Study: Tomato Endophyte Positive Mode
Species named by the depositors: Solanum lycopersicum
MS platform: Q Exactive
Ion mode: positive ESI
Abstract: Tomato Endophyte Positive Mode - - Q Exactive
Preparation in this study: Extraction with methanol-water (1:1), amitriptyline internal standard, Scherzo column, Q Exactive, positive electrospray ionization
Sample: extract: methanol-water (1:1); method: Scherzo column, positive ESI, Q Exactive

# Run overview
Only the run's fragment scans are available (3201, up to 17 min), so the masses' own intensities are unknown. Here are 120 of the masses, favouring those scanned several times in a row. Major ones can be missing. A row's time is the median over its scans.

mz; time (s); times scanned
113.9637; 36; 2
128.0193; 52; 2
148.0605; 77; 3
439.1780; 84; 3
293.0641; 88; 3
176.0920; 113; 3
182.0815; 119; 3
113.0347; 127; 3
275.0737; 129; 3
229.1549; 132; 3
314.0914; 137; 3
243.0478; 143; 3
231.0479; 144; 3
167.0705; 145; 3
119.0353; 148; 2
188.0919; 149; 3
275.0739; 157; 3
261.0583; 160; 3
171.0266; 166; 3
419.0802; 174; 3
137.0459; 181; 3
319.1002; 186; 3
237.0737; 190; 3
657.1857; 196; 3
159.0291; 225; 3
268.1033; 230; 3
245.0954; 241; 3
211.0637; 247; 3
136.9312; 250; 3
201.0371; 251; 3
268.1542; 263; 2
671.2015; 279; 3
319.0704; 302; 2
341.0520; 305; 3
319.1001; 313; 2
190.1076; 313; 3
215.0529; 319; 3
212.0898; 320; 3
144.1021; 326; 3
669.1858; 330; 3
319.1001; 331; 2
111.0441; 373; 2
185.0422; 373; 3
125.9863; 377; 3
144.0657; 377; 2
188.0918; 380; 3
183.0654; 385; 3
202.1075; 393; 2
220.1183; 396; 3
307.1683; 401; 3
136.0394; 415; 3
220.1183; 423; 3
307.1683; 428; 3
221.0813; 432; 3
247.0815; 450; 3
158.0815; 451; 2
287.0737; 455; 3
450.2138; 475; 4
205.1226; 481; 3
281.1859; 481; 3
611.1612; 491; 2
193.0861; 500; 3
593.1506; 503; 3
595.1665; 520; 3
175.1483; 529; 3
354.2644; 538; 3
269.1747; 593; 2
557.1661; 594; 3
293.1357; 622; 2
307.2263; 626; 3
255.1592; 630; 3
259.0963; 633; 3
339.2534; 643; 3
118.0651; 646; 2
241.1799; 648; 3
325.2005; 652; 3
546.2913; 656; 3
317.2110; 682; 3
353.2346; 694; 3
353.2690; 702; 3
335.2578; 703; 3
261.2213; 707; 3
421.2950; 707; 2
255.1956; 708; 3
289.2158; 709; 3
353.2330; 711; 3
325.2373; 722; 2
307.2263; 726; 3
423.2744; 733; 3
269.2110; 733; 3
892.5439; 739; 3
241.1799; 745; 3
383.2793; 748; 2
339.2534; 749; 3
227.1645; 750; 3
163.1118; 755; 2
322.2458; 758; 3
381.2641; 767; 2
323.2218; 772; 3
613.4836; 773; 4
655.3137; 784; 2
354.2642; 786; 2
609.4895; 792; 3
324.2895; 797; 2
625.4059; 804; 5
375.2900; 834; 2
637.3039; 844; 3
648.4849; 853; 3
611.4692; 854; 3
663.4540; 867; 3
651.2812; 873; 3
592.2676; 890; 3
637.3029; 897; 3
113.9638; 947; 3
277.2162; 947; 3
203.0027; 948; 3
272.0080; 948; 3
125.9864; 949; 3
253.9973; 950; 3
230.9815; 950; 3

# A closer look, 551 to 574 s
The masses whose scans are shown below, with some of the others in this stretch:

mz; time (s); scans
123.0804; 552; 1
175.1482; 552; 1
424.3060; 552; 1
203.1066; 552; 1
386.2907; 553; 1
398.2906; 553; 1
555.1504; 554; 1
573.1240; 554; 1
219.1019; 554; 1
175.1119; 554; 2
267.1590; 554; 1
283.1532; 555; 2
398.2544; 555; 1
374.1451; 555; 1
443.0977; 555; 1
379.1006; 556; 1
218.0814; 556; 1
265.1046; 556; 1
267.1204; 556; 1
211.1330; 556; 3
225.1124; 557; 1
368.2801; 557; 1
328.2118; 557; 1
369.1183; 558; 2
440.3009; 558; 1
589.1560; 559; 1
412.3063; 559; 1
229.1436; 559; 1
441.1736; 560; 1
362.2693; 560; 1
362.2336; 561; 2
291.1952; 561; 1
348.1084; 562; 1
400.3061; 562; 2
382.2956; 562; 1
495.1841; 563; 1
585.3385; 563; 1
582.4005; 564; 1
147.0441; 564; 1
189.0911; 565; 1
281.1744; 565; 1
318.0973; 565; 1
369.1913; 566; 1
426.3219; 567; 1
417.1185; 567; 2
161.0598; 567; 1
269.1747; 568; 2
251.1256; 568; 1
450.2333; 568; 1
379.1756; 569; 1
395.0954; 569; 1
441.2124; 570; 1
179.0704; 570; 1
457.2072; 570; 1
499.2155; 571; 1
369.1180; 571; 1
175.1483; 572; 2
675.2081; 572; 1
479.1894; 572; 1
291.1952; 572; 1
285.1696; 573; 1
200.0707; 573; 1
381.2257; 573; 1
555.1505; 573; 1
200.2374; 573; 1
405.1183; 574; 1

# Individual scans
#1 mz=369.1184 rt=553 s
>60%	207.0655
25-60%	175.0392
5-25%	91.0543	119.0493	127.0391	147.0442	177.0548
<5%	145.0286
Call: Composition C17H21O9+; not identified further. Confidence 1.00. Class: Cinnamic acids and derivatives.
Fragment ions:
- m/z 91.0543 C7H7+
- m/z 119.0493 C8H7O+
- m/z 127.0391 C6H7O3+
- m/z 145.0286 C9H5O2+
- m/z 147.0442 C9H7O2+
- m/z 175.0392 C10H7O3+
- m/z 177.0548 C10H9O3+
- m/z 207.0655 C11H11O4+

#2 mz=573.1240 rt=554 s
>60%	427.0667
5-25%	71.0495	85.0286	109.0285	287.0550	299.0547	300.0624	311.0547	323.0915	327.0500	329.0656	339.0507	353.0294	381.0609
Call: Ion C27H25O14+, likely [M+H]+ of C27H24O14; structure open. Confidence 0.96. Class: Flavonoids.
Fragment ions:
- m/z 71.0495 C4H7O+
- m/z 85.0286 C4H5O2+
- m/z 109.0285 C6H5O2+
- m/z 287.0550 C15H11O6+
- m/z 299.0547 C16H11O6+
- m/z 311.0547 C17H11O6+
- m/z 323.0915 C19H15O5+
- m/z 327.0500 C17H11O7+
- m/z 329.0656 C17H13O7+
- m/z 339.0507 C18H11O7+
- m/z 381.0609 C20H13O8+
- m/z 427.0667 C21H15O10+

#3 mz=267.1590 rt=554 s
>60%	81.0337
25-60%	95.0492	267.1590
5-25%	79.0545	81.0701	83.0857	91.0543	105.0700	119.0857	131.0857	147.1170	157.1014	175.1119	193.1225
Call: Composition C15H23O4+; not identified further. Confidence 0.99.
Fragment ions:
- m/z 79.0545 C6H7+
- m/z 81.0337 C5H5O+
- m/z 81.0701 C6H9+
- m/z 83.0857 C6H11+
- m/z 91.0543 C7H7+
- m/z 95.0492 C6H7O+
- m/z 105.0700 C8H9+
- m/z 119.0857 C9H11+
- m/z 131.0857 C10H11+
- m/z 147.1170 C11H15+
- m/z 157.1014 C12H13+
- m/z 175.1119 C12H15O+
- m/z 193.1225 C12H17O2+
- m/z 267.1590 C15H23O4+ precursor

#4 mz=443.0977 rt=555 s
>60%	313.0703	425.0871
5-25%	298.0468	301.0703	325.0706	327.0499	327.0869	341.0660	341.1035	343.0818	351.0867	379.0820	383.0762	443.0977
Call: Composition C22H19O10+; not identified further. Confidence 1.00. Class: Flavonoids.
Fragment ions:
- m/z 298.0468 C16H10O6+•
- m/z 301.0703 C16H13O6+
- m/z 313.0703 C17H13O6+
- m/z 325.0706 C18H13O6+
- m/z 327.0499 C17H11O7+
- m/z 327.0869 C18H15O6+
- m/z 341.0660 C18H13O7+
- m/z 341.1035 C19H17O6+
- m/z 343.0818 C18H15O7+
- m/z 351.0867 C20H15O6+
- m/z 379.0820 C21H15O7+
- m/z 383.0762 C20H15O8+
- m/z 425.0871 C22H17O9+
- m/z 443.0977 C22H19O10+ precursor

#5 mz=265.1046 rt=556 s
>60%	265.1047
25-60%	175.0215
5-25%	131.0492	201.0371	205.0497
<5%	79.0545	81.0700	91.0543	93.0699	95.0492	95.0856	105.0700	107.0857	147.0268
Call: Tentative composition C12H18NaO5+. Another ion of the same compound would help confirm this.

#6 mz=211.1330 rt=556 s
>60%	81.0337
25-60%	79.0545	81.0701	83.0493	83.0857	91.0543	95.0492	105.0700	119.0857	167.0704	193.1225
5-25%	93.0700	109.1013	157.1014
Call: Composition C12H19O3+; not identified further. Confidence 1.00.
Fragment ions:
- m/z 79.0545 C6H7+
- m/z 81.0337 C5H5O+
- m/z 81.0701 C6H9+
- m/z 83.0493 C5H7O+
- m/z 83.0857 C6H11+
- m/z 91.0543 C7H7+
- m/z 93.0700 C7H9+
- m/z 95.0492 C6H7O+
- m/z 105.0700 C8H9+
- m/z 109.1013 C8H13+
- m/z 119.0857 C9H11+
- m/z 157.1014 C12H13+
- m/z 167.0704 C9H11O3+
- m/z 193.1225 C12H17O2+

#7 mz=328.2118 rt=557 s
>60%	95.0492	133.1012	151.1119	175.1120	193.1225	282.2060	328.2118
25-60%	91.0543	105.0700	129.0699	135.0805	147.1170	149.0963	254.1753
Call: Composition C17H30NO5+; not identified further. Confidence 0.99.
Fragment ions:
- m/z 91.0543 C7H7+
- m/z 95.0492 C6H7O+
- m/z 105.0700 C8H9+
- m/z 129.0699 C10H9+
- m/z 133.1012 C10H13+
- m/z 135.0805 C9H11O+
- m/z 147.1170 C11H15+
- m/z 149.0963 C10H13O+
- m/z 151.1119 C10H15O+
- m/z 175.1120 C12H15O+
- m/z 193.1225 C12H17O2+
- m/z 254.1753 C14H24NO3+
- m/z 282.2060 C16H28NO3+
- m/z 328.2118 C17H30NO5+ precursor

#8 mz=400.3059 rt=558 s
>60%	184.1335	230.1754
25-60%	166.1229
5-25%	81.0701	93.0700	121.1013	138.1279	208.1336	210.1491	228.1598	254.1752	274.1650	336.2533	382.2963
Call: Ion C22H42NO5+, likely [M+H]+ of C22H41NO5; structure open. Confidence 0.75.
Fragment ions:
- m/z 81.0701 C6H9+
- m/z 93.0700 C7H9+
- m/z 138.1279 C9H16N+
- m/z 166.1229 C10H16NO+
- m/z 184.1335 C10H18NO2+
- m/z 208.1336 C12H18NO2+
- m/z 210.1491 C12H20NO2+
- m/z 228.1598 C12H22NO3+
- m/z 230.1754 C12H24NO3+
- m/z 254.1752 C14H24NO3+
- m/z 274.1650 C13H24NO5+
- m/z 336.2533 C20H34NO3+
- m/z 382.2963 C22H40NO4+

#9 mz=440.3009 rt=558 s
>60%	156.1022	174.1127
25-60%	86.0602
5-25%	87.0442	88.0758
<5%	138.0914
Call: Tentative composition C24H42NO6+. Confidence 0.81.
Fragment ions:
- m/z 86.0602 C4H8NO+
- m/z 87.0442 C4H7O2+
- m/z 88.0758 C4H10NO+
- m/z 156.1022 C8H14NO2+
- m/z 174.1127 C8H16NO3+

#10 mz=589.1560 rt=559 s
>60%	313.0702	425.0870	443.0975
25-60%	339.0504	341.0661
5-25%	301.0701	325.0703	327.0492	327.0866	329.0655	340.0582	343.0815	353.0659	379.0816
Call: Ion C28H29O14+, likely [M+H]+ of C28H28O14; structure open. Confidence 0.75. Class: Flavonoids.
Fragment ions:
- m/z 301.0701 C16H13O6+
- m/z 313.0702 C17H13O6+
- m/z 325.0703 C18H13O6+
- m/z 327.0492 C17H11O7+
- m/z 327.0866 C18H15O6+
- m/z 329.0655 C17H13O7+
- m/z 339.0504 C18H11O7+
- m/z 340.0582 C18H12O7+•
- m/z 341.0661 C18H13O7+
- m/z 343.0815 C18H15O7+
- m/z 353.0659 C19H13O7+
- m/z 379.0816 C21H15O7+
- m/z 425.0870 C22H17O9+
- m/z 443.0975 C22H19O10+

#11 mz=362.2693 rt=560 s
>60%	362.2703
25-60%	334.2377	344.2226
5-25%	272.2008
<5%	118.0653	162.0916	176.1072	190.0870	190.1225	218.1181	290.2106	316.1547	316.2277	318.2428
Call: Composition C22H36NO3+; not identified further. Confidence 0.96.
Fragment ions:
- m/z 118.0653 C8H8N+
- m/z 162.0916 C10H12NO+
- m/z 176.1072 C11H14NO+
- m/z 190.0870 C11H12NO2+
- m/z 190.1225 C12H16NO+
- m/z 218.1181 C13H16NO2+
- m/z 272.2008 C18H26NO+
- m/z 290.2106 C18H28NO2+
- m/z 316.2277 C20H30NO2+
- m/z 318.2428 C20H32NO2+
- m/z 334.2377 C20H32NO3+
- m/z 362.2703 C22H36NO3+ precursor

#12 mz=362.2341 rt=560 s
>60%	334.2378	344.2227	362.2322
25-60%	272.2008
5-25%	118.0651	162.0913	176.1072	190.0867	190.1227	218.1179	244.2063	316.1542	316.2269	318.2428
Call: Composition C21H32NO4+; not identified further. Confidence 1.00.
Fragment ions:
- m/z 118.0651 C8H8N+
- m/z 162.0913 C10H12NO+
- m/z 176.1072 C11H14NO+
- m/z 190.0867 C11H12NO2+
- m/z 190.1227 C12H16NO+
- m/z 218.1179 C13H16NO2+
- m/z 244.2063 C17H26N+
- m/z 272.2008 C18H26NO+
- m/z 316.2269 C20H30NO2+
- m/z 318.2428 C20H32NO2+
- m/z 334.2378 C20H32NO3+
- m/z 344.2227 C21H30NO3+
- m/z 362.2322 C21H32NO4+ precursor

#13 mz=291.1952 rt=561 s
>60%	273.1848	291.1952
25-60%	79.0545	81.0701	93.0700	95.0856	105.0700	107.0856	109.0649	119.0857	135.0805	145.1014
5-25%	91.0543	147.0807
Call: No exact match. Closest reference: FA 18:2;O3 ([M+H-2H2O]+ 293.2111), shifted by -2.0157 (-H2). (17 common, 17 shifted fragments) Ion formula C18H27O3+. The scaffold is a hypothesis.
Fragment ions:
- m/z 79.0545 C6H7+
- m/z 81.0701 C6H9+
- m/z 91.0543 C7H7+
- m/z 93.0700 C7H9+
- m/z 95.0856 C7H11+
- m/z 105.0700 C8H9+
- m/z 107.0856 C8H11+
- m/z 109.0649 C7H9O+
- m/z 119.0857 C9H11+
- m/z 135.0805 C9H11O+
- m/z 145.1014 C11H13+
- m/z 147.0807 C10H11O+
- m/z 273.1848 C18H25O2+
- m/z 291.1952 C18H27O3+ precursor

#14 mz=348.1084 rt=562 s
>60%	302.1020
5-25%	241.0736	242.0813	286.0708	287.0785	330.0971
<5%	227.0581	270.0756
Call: Best formula C17H17NO7 as [M+H]+; not identified further.
Fragment ions:
- m/z 242.0813 C14H12NO3+
- m/z 286.0708 C15H12NO5+
- m/z 302.1020 C16H16NO5+
- m/z 330.0971 C17H16NO6+

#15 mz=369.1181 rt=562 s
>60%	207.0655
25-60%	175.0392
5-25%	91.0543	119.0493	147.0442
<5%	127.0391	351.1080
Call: Composition C17H21O9+; not identified further. Confidence 1.00. Class: Cinnamic acids and derivatives.
Fragment ions:
- m/z 91.0543 C7H7+
- m/z 119.0493 C8H7O+
- m/z 127.0391 C6H7O3+
- m/z 147.0442 C9H7O2+
- m/z 175.0392 C10H7O3+
- m/z 207.0655 C11H11O4+

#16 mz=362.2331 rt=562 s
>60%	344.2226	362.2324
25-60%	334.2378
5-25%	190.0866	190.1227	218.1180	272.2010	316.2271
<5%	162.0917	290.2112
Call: Composition C21H32NO4+; not identified further. Confidence 1.00.
Fragment ions:
- m/z 162.0917 C10H12NO+
- m/z 190.0866 C11H12NO2+
- m/z 190.1227 C12H16NO+
- m/z 218.1180 C13H16NO2+
- m/z 272.2010 C18H26NO+
- m/z 316.2271 C20H30NO2+
- m/z 334.2378 C20H32NO3+
- m/z 344.2226 C21H30NO3+
- m/z 362.2324 C21H32NO4+ precursor

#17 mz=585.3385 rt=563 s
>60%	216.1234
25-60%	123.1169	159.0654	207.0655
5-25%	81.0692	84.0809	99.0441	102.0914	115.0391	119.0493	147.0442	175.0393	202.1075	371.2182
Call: Tentative composition C29H49N2O10+. Confidence 0.58.
Fragment ions:
- m/z 81.0692 C6H9+
- m/z 84.0809 C5H10N+
- m/z 99.0441 C5H7O2+
- m/z 102.0914 C5H12NO+
- m/z 115.0391 C5H7O3+
- m/z 119.0493 C8H7O+
- m/z 123.1169 C9H15+
- m/z 147.0442 C9H7O2+
- m/z 159.0654 C7H11O4+
- m/z 175.0393 C10H7O3+
- m/z 202.1075 C9H16NO4+
- m/z 207.0655 C11H11O4+
- m/z 216.1234 C10H18NO4+
- m/z 371.2182 C18H31N2O6+

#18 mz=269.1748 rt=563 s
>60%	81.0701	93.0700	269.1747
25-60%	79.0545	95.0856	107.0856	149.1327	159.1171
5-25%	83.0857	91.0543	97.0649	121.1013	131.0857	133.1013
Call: Composition C15H25O4+; not identified further. Confidence 1.00.
Fragment ions:
- m/z 79.0545 C6H7+
- m/z 81.0701 C6H9+
- m/z 83.0857 C6H11+
- m/z 91.0543 C7H7+
- m/z 93.0700 C7H9+
- m/z 95.0856 C7H11+
- m/z 97.0649 C6H9O+
- m/z 107.0856 C8H11+
- m/z 131.0857 C10H11+
- m/z 133.1013 C10H13+
- m/z 149.1327 C11H17+
- m/z 159.1171 C12H15+
- m/z 269.1747 C15H25O4+ precursor

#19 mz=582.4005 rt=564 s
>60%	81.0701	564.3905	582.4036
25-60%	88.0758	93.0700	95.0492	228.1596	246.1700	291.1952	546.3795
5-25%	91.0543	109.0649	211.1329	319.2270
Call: Composition C32H56NO8+; not identified further. Confidence 0.94.
Fragment ions:
- m/z 81.0701 C6H9+
- m/z 88.0758 C4H10NO+
- m/z 91.0543 C7H7+
- m/z 93.0700 C7H9+
- m/z 95.0492 C6H7O+
- m/z 109.0649 C7H9O+
- m/z 211.1329 C12H19O3+
- m/z 228.1596 C12H22NO3+
- m/z 246.1700 C12H24NO4+
- m/z 291.1952 C18H27O3+
- m/z 319.2270 C20H31O3+
- m/z 546.3795 C32H52NO6+
- m/z 564.3905 C32H54NO7+
- m/z 582.4036 C32H56NO8+ precursor

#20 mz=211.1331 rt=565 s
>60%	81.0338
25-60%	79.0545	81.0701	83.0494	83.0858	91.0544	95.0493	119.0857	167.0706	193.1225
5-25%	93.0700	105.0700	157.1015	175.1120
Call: Composition C12H19O3+; not identified further. Confidence 1.00.
Fragment ions:
- m/z 79.0545 C6H7+
- m/z 81.0338 C5H5O+
- m/z 81.0701 C6H9+
- m/z 83.0494 C5H7O+
- m/z 83.0858 C6H11+
- m/z 91.0544 C7H7+
- m/z 93.0700 C7H9+
- m/z 95.0493 C6H7O+
- m/z 105.0700 C8H9+
- m/z 119.0857 C9H11+
- m/z 157.1015 C12H13+
- m/z 167.0706 C9H11O3+
- m/z 175.1120 C12H15O+
- m/z 193.1225 C12H17O2+

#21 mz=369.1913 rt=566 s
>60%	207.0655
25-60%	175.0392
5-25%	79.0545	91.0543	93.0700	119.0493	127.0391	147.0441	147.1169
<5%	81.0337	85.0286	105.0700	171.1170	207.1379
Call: Candidate ion formulas, none certain: C19H29O7+, score 0.83. Assuming C19H29O7+: fragment formulas: 207.1379 C13H19O2+, 207.0655 C11H11O4+, 175.0392 C10H7O3+, 171.1170 C13H15+, 147.1169 C11H15+, 147.0441 C9H7O2+, 127.0391 C6H7O3+, 119.0493 C8H7O+, 105.0700 C8H9+, 93.0700 C7H9+, 91.0543 C7H7+, 81.0337 C5H5O+, 79.0545 C6H7+.

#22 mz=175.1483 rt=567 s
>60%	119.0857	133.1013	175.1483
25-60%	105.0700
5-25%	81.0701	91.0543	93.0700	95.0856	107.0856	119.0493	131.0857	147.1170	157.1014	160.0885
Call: Composition C13H19+; not identified further. Confidence 1.00.
Chance of each structure for C13H20O [M+H-H2O]+:
- 2,5,5-trimethyl-1,3,6,7-tetrahydronaphthalen-2-ol, CC1(O)CC=C2C(=CCCC2(C)C)C1 (0.12)
- CC1=CC2=CC(O)CC(C)(C)C2CC1 (in silico) (0.03)
- not listed (0.85)
Fragment ions:
- m/z 81.0701 C6H9+
- m/z 91.0543 C7H7+
- m/z 93.0700 C7H9+
- m/z 95.0856 C7H11+
- m/z 105.0700 C8H9+
- m/z 107.0856 C8H11+
- m/z 119.0857 C9H11+
- m/z 131.0857 C10H11+
- m/z 133.1013 C10H13+
- m/z 147.1170 C11H15+
- m/z 175.1483 C13H19+ precursor

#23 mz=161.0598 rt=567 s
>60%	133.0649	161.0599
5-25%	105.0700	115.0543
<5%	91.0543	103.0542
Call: Ion C10H9O2+, likely [M+H]+ of C10H8O2; structure open. Confidence 0.92.
Fragment ions:
- m/z 91.0543 C7H7+
- m/z 105.0700 C8H9+
- m/z 115.0543 C9H7+
- m/z 133.0649 C9H9O+
- m/z 161.0599 C10H9O2+ precursor

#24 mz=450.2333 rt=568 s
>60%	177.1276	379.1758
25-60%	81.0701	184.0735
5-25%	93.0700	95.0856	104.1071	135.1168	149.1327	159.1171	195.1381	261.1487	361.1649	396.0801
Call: Candidate ion formulas, none certain: C20H36NO10+, score 0.75. Assuming C20H36NO10+: assigned ions: 379.1758 C20H27O7+, 361.1649 C20H25O6+, 195.1381 C12H19O2+, 177.1276 C12H17O+, 159.1171 C12H15+, 149.1327 C11H17+, 135.1168 C10H15+, 95.0856 C7H11+, 93.0700 C7H9+, 81.0701 C6H9+.

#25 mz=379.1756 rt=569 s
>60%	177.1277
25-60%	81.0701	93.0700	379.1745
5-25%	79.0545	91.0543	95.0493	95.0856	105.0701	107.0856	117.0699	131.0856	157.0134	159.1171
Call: Composition C20H27O7+; not identified further. Confidence 0.99.
Fragment ions:
- m/z 79.0545 C6H7+
- m/z 81.0701 C6H9+
- m/z 91.0543 C7H7+
- m/z 93.0700 C7H9+
- m/z 95.0493 C6H7O+
- m/z 95.0856 C7H11+
- m/z 105.0701 C8H9+
- m/z 107.0856 C8H11+
- m/z 117.0699 C9H9+
- m/z 131.0856 C10H11+
- m/z 157.0134 C6H5O5+
- m/z 159.1171 C12H15+
- m/z 177.1277 C12H17O+
- m/z 379.1745 C20H27O7+ precursor

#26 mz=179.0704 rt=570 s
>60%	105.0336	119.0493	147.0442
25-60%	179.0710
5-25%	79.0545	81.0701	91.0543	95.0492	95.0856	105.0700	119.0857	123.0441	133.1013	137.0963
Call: Ion C10H11O3+, likely [M+H]+ of C10H10O3; structure open. Confidence 0.85.
Chance of each structure for C10H10O3 [M+H]+:
- Methyl 4-hydroxycinnamate, COC(=O)C=Cc1ccc(O)cc1 (0.09)
- methyl 2-hydroxy-3-phenylprop-2-enoate, COC(=O)C(O)=Cc1ccccc1 (0.04)
- not listed (0.87)
Fragment ions:
- m/z 79.0545 C6H7+
- m/z 81.0701 C6H9+
- m/z 91.0543 C7H7+
- m/z 95.0492 C6H7O+
- m/z 95.0856 C7H11+
- m/z 105.0336 C7H5O+
- m/z 105.0700 C8H9+
- m/z 119.0493 C8H7O+
- m/z 123.0441 C7H7O2+
- m/z 147.0442 C9H7O2+
- m/z 179.0710 C10H11O3+ precursor

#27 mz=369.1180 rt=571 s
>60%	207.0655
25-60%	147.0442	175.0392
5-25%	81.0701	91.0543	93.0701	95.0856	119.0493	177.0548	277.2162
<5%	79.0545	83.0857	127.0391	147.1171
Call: Level 3: related to the [M+H]+ ion of Sinapoyl malate, COc1cc(C=CC(=O)OC(CC(=O)O)C(=O)O)cc(OC)c1O, with +C2H4 (+28.0313 Da). 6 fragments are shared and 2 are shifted. Likely C17H20O9, observed as [M+H]+. The scaffold is a hypothesis.
Fragment ions:
- m/z 91.0543 C7H7+
- m/z 93.0701 C7H9+
- m/z 119.0493 C8H7O+
- m/z 147.0442 C9H7O2+
- m/z 175.0392 C10H7O3+
- m/z 177.0548 C10H9O3+
- m/z 207.0655 C11H11O4+

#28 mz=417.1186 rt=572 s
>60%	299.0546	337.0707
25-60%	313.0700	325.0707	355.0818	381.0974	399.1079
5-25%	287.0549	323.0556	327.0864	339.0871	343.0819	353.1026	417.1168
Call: Composition C21H21O9+; not identified further. Confidence 1.00. Class: Flavonoids.
Fragment ions:
- m/z 287.0549 C15H11O6+
- m/z 299.0546 C16H11O6+
- m/z 313.0700 C17H13O6+
- m/z 323.0556 C18H11O6+
- m/z 325.0707 C18H13O6+
- m/z 327.0864 C18H15O6+
- m/z 337.0707 C19H13O6+
- m/z 339.0871 C19H15O6+
- m/z 343.0819 C18H15O7+
- m/z 353.1026 C20H17O6+
- m/z 355.0818 C19H15O7+
- m/z 381.0974 C21H17O7+
- m/z 399.1079 C21H19O8+
- m/z 417.1168 C21H21O9+ precursor

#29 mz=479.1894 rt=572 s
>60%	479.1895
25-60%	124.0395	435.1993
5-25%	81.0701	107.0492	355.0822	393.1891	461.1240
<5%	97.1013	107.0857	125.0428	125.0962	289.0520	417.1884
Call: Ion C22H32NaO10+, likely [M+Na]+ of C22H32O10; structure open. Confidence 0.97.
Fragment ions:
- m/z 81.0701 C6H9+
- m/z 97.1013 C7H13+
- m/z 107.0492 C7H7O+
- m/z 107.0857 C8H11+
- m/z 125.0962 C8H13O+
- m/z 289.0520 C9H14NaO9+
- m/z 393.1891 C19H30NaO7+
- m/z 417.1884 C21H30NaO7+
- m/z 435.1993 C21H32NaO8+
- m/z 479.1895 C22H32NaO10+ precursor

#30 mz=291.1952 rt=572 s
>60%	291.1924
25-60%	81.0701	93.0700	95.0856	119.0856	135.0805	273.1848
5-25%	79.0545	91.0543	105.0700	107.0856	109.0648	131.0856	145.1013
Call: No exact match. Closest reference: FA 18:2;O3 ([M+H-2H2O]+ 293.2111), shifted by -2.0157 (-H2). (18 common, 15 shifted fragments) Ion formula C18H27O3+. The formula is firmer than the structure.
Fragment ions:
- m/z 79.0545 C6H7+
- m/z 81.0701 C6H9+
- m/z 91.0543 C7H7+
- m/z 93.0700 C7H9+
- m/z 95.0856 C7H11+
- m/z 105.0700 C8H9+
- m/z 107.0856 C8H11+
- m/z 109.0648 C7H9O+
- m/z 119.0856 C9H11+
- m/z 131.0856 C10H11+
- m/z 135.0805 C9H11O+
- m/z 145.1013 C11H13+
- m/z 273.1848 C18H25O2+
- m/z 291.1924 C18H27O3+ precursor

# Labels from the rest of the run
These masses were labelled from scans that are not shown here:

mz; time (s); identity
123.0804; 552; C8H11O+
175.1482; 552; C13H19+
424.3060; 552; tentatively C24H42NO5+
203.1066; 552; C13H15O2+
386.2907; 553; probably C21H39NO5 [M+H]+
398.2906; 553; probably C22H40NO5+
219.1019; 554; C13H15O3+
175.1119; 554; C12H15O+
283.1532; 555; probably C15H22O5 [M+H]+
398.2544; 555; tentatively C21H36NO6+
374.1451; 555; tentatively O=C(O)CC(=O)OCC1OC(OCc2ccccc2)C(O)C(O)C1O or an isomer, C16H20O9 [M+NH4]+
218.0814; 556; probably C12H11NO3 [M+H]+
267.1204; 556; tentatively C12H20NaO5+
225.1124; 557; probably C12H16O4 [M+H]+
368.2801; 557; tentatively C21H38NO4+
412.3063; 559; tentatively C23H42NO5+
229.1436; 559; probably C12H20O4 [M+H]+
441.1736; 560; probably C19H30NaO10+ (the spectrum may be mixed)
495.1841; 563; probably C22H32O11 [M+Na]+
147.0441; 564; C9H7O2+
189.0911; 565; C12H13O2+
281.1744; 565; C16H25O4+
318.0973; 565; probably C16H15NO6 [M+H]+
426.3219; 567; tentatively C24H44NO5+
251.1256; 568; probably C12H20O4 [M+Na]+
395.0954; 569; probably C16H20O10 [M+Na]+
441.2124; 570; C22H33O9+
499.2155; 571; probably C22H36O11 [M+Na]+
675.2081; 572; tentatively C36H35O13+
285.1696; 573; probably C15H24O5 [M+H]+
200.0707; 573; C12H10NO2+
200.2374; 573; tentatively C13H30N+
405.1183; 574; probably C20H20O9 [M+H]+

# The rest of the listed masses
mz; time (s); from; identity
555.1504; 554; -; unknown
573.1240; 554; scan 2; probably C27H24O14 [M+H]+
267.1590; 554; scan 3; C15H23O4+
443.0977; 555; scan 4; C22H19O10+
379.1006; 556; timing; probably [M+Na]+ of the molecule that gives 374.1451 (tentatively O=C(O)CC(=O)OCC1OC(OCc2ccccc2)C(O)C(O)C1O or an isomer)
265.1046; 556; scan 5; tentatively C12H18NaO5+
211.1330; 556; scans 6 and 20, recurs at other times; C12H19O3+ (perhaps background, or a peak's tail)
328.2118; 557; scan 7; C17H30NO5+
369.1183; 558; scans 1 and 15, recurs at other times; C17H21O9+ (perhaps background, or a peak's tail)
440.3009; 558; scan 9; tentatively C24H42NO6+
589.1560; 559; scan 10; probably C28H28O14 [M+H]+
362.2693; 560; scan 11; C22H36NO3+
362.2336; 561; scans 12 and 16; C21H32NO4+
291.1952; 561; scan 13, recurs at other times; C18H27O3+ (perhaps background, or a peak's tail)
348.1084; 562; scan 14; probably C17H17NO7 [M+H]+
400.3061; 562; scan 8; probably C22H41NO5 [M+H]+
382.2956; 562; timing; probably [M+H-H2O]+ of the molecule that gives 400.3061 (C22H41NO5)
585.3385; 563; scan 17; tentatively C29H49N2O10+
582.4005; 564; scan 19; C32H56NO8+
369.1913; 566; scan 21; unknown
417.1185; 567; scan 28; C21H21O9+
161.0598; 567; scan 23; probably C10H8O2 [M+H]+
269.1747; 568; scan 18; C15H25O4+
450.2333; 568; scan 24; unknown
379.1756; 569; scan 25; C20H27O7+
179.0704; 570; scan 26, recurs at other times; probably C10H10O3 [M+H]+ (perhaps background, or a peak's tail)
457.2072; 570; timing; probably [M+H]+ of the molecule that gives 479.1894 (C22H32O10)
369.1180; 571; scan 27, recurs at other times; probably C17H20O9 [M+H]+ (perhaps background, or a peak's tail)
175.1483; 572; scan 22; C13H19+
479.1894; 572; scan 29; probably C22H32O10 [M+Na]+
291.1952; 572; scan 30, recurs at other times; C18H27O3+ (perhaps background, or a peak's tail)
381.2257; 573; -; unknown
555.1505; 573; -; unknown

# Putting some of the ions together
- At 555 s, 2 masses probably come from one molecule, tentatively O=C(O)CC(=O)OCC1OC(OCc2ccccc2)C(O)C(O)C1O or an isomer (C16H20O9): 374.1451 [M+NH4]+ and 379.1006 [M+Na]+.
- At 562 s, 2 masses probably come from one molecule, C22H41NO5: 400.3061 [M+H]+ and 382.2956 [M+H-H2O]+.
- At 572 s, 2 masses probably come from one molecule, C22H32O10: 479.1894 [M+Na]+ and 457.2072 [M+H]+.